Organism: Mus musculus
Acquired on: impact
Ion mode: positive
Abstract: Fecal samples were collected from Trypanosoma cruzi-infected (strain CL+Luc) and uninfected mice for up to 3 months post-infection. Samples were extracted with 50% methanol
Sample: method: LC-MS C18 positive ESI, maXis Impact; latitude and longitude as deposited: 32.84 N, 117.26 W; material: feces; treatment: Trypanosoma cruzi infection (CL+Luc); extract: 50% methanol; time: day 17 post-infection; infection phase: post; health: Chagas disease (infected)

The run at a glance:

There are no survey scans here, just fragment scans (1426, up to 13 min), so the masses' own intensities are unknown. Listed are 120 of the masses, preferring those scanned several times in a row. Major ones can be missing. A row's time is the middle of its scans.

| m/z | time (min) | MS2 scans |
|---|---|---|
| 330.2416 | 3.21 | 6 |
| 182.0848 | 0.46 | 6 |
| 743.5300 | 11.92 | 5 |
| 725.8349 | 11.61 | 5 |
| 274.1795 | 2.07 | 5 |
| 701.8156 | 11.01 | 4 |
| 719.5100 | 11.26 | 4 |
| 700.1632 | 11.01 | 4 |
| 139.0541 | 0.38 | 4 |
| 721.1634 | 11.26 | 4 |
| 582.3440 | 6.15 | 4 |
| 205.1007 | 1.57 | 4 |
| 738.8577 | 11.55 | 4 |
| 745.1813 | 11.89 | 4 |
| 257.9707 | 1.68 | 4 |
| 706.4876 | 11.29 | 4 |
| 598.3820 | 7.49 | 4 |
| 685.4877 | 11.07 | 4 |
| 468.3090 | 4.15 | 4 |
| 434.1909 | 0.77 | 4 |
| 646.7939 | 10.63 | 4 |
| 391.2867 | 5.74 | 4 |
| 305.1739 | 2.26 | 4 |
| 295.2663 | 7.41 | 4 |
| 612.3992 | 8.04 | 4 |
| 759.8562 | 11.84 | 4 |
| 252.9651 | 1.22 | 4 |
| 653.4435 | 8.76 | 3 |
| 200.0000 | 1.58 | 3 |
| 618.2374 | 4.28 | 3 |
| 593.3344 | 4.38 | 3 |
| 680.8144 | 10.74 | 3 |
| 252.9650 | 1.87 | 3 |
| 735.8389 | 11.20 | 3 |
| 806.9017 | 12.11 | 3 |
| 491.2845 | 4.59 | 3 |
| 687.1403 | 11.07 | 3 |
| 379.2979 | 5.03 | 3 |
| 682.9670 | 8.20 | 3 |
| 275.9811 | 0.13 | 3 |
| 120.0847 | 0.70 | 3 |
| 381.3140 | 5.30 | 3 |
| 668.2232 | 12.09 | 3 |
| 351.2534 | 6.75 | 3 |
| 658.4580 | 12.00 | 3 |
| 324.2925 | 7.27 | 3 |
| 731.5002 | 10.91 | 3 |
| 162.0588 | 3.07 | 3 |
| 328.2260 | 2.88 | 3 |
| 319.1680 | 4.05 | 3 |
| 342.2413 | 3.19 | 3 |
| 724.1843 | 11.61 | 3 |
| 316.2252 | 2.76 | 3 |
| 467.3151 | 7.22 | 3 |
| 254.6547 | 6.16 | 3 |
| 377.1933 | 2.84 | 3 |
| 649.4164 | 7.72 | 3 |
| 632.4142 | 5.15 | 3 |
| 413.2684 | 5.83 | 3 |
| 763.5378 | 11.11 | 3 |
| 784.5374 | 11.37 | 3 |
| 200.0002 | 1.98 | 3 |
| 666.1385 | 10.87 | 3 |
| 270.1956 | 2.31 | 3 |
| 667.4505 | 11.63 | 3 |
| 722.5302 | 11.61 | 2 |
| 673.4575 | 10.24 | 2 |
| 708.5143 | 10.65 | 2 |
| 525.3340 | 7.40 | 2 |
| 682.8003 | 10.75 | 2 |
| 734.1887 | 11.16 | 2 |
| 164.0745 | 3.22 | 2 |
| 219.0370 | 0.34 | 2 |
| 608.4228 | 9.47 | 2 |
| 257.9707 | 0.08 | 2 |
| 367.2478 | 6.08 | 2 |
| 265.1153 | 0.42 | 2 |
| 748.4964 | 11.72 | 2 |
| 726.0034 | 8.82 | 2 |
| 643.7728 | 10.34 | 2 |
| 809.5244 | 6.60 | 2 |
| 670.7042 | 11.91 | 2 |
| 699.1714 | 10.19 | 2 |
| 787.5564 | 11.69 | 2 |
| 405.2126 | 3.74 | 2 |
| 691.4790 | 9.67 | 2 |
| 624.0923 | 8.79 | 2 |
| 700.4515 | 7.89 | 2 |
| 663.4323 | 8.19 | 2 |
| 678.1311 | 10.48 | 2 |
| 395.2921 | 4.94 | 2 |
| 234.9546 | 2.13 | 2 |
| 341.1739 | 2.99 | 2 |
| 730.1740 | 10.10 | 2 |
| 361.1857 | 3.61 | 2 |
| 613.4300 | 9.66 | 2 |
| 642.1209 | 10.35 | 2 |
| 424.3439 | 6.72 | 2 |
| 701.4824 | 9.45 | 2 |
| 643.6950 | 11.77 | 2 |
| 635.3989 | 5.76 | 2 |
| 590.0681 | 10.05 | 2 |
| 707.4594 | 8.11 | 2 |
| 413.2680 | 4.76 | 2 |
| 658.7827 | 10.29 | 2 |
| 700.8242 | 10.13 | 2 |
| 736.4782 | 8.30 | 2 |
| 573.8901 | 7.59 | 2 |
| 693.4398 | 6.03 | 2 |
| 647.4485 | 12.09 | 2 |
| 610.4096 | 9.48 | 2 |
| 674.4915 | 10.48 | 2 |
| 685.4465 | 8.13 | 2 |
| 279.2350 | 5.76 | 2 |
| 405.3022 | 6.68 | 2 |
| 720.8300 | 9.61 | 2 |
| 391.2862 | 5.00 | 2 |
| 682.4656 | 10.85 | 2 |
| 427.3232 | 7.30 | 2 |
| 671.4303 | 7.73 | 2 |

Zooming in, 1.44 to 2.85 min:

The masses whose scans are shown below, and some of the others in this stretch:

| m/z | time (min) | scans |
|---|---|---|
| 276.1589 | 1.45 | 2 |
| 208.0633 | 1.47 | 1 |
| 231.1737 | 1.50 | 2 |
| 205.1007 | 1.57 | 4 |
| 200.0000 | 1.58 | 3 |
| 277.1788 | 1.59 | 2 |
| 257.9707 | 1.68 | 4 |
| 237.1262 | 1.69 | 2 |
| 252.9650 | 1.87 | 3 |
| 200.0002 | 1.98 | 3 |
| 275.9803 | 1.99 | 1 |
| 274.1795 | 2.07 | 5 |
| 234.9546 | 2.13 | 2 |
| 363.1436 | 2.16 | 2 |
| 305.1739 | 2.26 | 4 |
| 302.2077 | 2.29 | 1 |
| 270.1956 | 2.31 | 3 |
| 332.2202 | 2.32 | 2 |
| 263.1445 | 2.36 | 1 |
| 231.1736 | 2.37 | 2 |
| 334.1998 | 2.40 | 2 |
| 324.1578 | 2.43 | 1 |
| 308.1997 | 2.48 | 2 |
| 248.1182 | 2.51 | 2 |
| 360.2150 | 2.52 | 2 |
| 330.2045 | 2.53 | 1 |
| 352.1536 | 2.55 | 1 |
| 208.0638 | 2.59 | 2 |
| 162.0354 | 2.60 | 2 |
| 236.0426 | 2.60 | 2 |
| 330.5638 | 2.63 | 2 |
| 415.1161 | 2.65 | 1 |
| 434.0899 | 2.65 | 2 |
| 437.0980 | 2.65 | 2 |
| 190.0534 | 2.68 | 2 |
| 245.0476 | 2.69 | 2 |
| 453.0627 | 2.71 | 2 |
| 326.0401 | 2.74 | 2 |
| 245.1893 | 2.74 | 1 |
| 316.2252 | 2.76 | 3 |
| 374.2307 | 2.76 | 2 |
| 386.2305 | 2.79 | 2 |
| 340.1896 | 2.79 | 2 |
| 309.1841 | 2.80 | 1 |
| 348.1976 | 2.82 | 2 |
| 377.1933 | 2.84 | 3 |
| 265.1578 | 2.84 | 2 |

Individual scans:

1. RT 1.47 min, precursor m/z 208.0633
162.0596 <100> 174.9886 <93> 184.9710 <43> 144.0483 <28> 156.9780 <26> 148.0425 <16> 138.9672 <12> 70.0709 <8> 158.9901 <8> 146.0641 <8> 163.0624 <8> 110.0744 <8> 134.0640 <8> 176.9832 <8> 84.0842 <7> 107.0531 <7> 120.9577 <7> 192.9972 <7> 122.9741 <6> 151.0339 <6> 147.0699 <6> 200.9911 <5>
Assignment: Reads as calcium adduct ion (CaC7H15NO2Na+). (p = 0.70)

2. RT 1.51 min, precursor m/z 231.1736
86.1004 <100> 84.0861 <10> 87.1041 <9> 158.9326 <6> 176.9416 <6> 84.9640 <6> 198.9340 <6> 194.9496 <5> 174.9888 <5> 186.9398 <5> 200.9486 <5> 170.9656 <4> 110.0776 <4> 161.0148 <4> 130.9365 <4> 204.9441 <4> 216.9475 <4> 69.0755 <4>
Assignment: Ion formula probably C11H23N2O3+. The call may need more than this one scan. Some main peaks are unassigned, so the spectrum may be mixed.

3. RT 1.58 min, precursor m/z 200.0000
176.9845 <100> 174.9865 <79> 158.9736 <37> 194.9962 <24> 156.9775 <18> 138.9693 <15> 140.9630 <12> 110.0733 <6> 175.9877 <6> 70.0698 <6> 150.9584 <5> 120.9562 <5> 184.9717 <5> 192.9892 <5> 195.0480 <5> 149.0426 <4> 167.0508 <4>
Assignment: Likely inorganic or metal-containing ion. (p = 0.80)

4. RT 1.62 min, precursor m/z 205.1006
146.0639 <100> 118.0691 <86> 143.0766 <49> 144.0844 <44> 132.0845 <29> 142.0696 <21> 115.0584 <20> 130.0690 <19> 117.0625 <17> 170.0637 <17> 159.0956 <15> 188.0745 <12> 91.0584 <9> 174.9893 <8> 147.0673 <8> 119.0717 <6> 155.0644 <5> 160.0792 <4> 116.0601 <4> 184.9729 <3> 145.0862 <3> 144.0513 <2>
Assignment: C11H13N2O2+; most likely C11H12N2O2 as [M+H]+. No structure assigned. Some main peaks are unassigned, so the spectrum may be mixed.

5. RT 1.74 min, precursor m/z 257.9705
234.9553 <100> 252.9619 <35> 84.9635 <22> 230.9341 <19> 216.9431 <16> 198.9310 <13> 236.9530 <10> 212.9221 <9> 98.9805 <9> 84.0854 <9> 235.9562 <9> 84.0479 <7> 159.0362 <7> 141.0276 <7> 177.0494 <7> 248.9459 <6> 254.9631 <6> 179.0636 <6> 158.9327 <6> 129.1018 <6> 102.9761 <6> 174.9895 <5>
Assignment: Likely inorganic or metal-containing ion. (p = 0.80)

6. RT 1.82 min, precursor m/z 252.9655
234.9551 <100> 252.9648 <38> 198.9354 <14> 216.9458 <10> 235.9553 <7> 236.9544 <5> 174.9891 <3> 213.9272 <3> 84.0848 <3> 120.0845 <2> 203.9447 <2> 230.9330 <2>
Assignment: Likely inorganic or metal-containing ion. (p = 0.80)

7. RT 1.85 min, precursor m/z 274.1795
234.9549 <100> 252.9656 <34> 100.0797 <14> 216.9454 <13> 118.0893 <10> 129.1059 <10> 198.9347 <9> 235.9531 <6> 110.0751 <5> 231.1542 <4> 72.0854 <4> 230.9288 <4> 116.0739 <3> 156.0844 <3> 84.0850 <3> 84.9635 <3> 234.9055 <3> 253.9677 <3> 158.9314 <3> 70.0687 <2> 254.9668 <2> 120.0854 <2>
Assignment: Ion formula probably C12H24N3O4+. The call may need more than this one scan. Some main peaks are unassigned, so the spectrum may be mixed.

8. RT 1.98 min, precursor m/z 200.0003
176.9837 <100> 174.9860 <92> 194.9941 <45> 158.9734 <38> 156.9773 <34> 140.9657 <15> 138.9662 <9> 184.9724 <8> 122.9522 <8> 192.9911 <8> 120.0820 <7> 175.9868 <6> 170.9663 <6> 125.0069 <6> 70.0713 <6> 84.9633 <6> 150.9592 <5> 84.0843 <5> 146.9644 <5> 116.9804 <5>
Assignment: Likely inorganic or metal-containing ion. (p = 0.80)

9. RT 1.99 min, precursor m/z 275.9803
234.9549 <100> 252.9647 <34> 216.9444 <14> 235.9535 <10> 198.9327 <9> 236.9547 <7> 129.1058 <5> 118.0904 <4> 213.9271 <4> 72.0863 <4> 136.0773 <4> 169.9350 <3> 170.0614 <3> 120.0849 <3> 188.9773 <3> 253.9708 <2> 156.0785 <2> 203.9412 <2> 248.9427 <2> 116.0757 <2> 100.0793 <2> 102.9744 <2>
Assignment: Likely inorganic or metal-containing ion. (p = 0.80)

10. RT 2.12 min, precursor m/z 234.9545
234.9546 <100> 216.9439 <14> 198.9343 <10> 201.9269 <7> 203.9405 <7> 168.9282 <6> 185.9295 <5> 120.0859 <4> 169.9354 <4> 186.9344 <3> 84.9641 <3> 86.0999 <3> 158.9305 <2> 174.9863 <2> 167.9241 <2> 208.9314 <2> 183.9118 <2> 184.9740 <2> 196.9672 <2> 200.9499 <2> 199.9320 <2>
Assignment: Likely inorganic or metal-containing ion. (p = 0.80)

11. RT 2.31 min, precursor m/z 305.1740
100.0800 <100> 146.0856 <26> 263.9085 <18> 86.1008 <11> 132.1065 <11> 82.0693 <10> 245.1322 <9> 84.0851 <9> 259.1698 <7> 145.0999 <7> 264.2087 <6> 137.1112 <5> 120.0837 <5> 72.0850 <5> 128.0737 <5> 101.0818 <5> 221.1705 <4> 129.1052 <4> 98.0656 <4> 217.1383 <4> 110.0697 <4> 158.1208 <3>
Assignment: Ion formula probably C13H25N2O6+. A better scan would help confirm this. Some main peaks are unassigned, so the spectrum may be mixed.

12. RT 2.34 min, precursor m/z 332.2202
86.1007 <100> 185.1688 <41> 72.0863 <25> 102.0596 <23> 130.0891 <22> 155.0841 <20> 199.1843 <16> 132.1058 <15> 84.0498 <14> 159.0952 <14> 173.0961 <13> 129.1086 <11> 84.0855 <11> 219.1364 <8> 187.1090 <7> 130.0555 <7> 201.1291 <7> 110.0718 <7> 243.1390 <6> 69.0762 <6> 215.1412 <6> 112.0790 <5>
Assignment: Ion formula C15H30N3O5+; adduct and structure open. A better scan would help confirm this. Some main peaks are unassigned, so the spectrum may be mixed.

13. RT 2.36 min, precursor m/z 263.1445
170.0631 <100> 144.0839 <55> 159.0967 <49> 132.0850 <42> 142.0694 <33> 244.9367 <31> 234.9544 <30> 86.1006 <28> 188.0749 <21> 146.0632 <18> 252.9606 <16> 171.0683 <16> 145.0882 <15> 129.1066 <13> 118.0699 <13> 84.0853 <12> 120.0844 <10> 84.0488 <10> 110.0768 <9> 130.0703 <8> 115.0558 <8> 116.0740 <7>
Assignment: Formula candidates: C11H23N2O3S+ 0.12.

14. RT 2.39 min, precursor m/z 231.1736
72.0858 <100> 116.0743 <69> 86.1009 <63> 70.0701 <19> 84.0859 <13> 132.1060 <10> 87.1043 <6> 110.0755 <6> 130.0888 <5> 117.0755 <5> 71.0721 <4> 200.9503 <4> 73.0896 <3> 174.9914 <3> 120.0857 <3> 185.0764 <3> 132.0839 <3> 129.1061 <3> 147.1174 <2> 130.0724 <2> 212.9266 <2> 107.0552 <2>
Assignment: Ion formula probably C11H23N2O3+. A better scan would help confirm this. Some main peaks are unassigned, so the spectrum may be mixed.

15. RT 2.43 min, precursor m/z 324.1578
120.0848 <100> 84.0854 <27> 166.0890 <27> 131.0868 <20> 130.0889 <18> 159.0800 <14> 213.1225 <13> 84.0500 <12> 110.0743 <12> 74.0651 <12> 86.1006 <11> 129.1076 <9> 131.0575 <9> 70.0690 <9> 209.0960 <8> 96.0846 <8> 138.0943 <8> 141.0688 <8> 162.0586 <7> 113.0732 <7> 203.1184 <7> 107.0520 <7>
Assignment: Ion formula probably C15H22N3O5+. Some main peaks are unassigned, so the spectrum may be mixed.

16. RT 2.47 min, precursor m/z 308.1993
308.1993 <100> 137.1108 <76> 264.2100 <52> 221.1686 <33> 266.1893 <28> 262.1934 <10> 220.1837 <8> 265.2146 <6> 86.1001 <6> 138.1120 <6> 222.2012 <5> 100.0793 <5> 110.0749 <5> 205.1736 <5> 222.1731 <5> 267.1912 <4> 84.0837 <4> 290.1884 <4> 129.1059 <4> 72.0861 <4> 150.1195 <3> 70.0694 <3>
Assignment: Ion formula probably C16H26N3O3+. A better scan would help confirm this.

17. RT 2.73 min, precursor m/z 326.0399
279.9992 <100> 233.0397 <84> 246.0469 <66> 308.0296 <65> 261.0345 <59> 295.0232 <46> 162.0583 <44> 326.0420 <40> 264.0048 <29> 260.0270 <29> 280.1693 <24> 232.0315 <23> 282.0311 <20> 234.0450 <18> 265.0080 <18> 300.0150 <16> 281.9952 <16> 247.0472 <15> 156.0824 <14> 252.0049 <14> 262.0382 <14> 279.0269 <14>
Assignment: Ion formula C11H12N5O3S2+; adduct and structure open. (p = 0.95).
Assigned peaks: 246.0469 = C10H8N5OS+ loss of CH4O2S; 252.0049 = C10H8N2O2S2+•; 279.0269 = C10H9N5OS2+•; 295.0232 = C10H9N5O2S2+•; 308.0296 = C11H10N5O2S2+ loss of H2O; 326.0420 = C11H12N5O3S2+ precursor

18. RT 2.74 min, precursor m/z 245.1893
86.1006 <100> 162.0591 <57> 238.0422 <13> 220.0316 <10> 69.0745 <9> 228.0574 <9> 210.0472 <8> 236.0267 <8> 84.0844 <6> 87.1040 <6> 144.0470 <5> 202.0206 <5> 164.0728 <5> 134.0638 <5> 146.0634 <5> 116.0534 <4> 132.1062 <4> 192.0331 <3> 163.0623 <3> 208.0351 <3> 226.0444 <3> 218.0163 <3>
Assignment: Ion formula probably C12H25N2O3+. A better scan would help confirm this. Some main peaks are unassigned, so the spectrum may be mixed.

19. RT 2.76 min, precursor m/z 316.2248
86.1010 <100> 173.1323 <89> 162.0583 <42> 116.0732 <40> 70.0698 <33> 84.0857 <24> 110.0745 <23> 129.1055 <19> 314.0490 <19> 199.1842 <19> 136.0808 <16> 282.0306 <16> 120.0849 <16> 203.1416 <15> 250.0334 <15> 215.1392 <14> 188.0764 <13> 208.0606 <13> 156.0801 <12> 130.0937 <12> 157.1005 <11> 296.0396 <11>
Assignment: Ion formula probably C15H30N3O4+. A better scan would help confirm this. Some main peaks are unassigned, so the spectrum may be mixed.

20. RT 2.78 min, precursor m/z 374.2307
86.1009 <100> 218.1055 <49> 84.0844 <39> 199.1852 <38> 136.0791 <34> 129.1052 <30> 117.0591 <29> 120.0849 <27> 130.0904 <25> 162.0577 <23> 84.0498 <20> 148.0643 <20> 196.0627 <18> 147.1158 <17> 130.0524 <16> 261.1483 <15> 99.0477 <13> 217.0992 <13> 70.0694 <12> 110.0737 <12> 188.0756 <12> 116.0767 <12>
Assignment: Ion formula probably C17H32N3O6+. Some main peaks are unassigned, so the spectrum may be mixed.

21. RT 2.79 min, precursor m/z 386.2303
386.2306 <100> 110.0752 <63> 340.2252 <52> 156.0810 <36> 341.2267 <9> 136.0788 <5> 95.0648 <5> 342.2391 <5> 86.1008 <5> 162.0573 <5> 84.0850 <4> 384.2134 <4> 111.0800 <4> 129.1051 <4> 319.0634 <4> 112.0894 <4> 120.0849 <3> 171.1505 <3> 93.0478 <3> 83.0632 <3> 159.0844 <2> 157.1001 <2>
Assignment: Ion formula probably C18H32N3O6+. A better scan would help confirm this. (p = 0.72).
Assigned peaks: 156.0810 = C11H10N+; 171.1505 = C9H19N2O+; 340.2252 = C17H30N3O4+ loss of CH2O2; 342.2391 = C17H32N3O4+ loss of CO2; 386.2306 = C18H32N3O6+ precursor

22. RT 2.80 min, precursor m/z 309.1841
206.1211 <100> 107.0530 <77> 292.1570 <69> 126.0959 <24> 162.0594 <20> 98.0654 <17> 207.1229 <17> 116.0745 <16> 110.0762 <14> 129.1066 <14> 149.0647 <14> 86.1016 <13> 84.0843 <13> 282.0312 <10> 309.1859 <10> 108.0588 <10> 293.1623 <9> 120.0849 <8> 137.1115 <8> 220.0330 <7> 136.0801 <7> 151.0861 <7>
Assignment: Ion formula probably C16H25N2O4+. A better scan would help confirm this. Some main peaks are unassigned, so the spectrum may be mixed.

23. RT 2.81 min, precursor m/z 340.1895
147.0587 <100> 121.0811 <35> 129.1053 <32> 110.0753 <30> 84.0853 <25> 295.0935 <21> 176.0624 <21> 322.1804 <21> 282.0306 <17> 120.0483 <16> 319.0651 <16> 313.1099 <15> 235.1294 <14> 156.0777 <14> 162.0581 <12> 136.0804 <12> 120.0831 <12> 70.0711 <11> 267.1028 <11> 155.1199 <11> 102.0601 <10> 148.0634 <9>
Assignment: Mass differences fit H2O to 322.1804.

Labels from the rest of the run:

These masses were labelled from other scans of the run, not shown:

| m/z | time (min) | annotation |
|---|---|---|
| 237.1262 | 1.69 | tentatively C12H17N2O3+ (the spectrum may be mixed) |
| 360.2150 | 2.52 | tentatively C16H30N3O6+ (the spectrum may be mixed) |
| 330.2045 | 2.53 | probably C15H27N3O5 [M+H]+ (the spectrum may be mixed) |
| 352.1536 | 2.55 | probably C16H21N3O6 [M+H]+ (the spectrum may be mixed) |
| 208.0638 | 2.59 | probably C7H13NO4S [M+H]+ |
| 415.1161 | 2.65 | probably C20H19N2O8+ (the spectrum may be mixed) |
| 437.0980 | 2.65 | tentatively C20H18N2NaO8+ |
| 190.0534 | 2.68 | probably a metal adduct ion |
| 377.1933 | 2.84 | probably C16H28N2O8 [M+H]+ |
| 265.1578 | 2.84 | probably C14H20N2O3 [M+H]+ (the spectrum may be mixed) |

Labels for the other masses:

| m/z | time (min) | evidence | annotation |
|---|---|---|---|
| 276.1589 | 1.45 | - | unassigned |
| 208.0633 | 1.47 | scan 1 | probably a calcium adduct ion |
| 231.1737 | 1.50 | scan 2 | tentatively C11H23N2O3+ (the spectrum may be mixed) |
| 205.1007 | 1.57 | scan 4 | probably C11H12N2O2 [M+H]+ (the spectrum may be mixed) |
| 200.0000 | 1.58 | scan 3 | probably an inorganic or metal-containing ion |
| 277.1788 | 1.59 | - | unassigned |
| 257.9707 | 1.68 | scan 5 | probably an inorganic or metal-containing ion |
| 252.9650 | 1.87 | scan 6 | probably an inorganic or metal-containing ion |
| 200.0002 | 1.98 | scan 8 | probably an inorganic or metal-containing ion |
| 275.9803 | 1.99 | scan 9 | probably an inorganic or metal-containing ion |
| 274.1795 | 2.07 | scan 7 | tentatively C12H24N3O4+ (the spectrum may be mixed) |
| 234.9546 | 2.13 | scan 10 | probably an inorganic or metal-containing ion |
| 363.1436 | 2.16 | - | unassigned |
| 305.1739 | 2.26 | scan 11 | tentatively C13H25N2O6+ (the spectrum may be mixed) |
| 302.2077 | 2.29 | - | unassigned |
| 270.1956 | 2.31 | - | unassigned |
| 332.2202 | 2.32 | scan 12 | probably C15H30N3O5+ (the spectrum may be mixed) |
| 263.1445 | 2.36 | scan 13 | unassigned |
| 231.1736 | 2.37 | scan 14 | tentatively C11H23N2O3+ (the spectrum may be mixed) |
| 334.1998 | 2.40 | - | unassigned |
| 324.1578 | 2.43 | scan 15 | tentatively C15H22N3O5+ (the spectrum may be mixed) |
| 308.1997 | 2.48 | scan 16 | tentatively C16H26N3O3+ |
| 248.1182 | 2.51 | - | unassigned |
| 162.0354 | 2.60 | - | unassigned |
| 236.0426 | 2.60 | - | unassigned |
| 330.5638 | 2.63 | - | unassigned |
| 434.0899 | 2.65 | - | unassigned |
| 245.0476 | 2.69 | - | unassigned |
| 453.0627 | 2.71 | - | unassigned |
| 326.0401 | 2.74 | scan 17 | C11H12N5O3S2+ |
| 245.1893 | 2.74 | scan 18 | tentatively C12H25N2O3+ (the spectrum may be mixed) |
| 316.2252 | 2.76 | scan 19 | tentatively C15H30N3O4+ (the spectrum may be mixed) |
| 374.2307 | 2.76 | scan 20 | tentatively C17H32N3O6+ (the spectrum may be mixed) |
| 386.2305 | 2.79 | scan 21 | tentatively C18H32N3O6+ |
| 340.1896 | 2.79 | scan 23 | unassigned |
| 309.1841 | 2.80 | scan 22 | tentatively C16H25N2O4+ (the spectrum may be mixed) |
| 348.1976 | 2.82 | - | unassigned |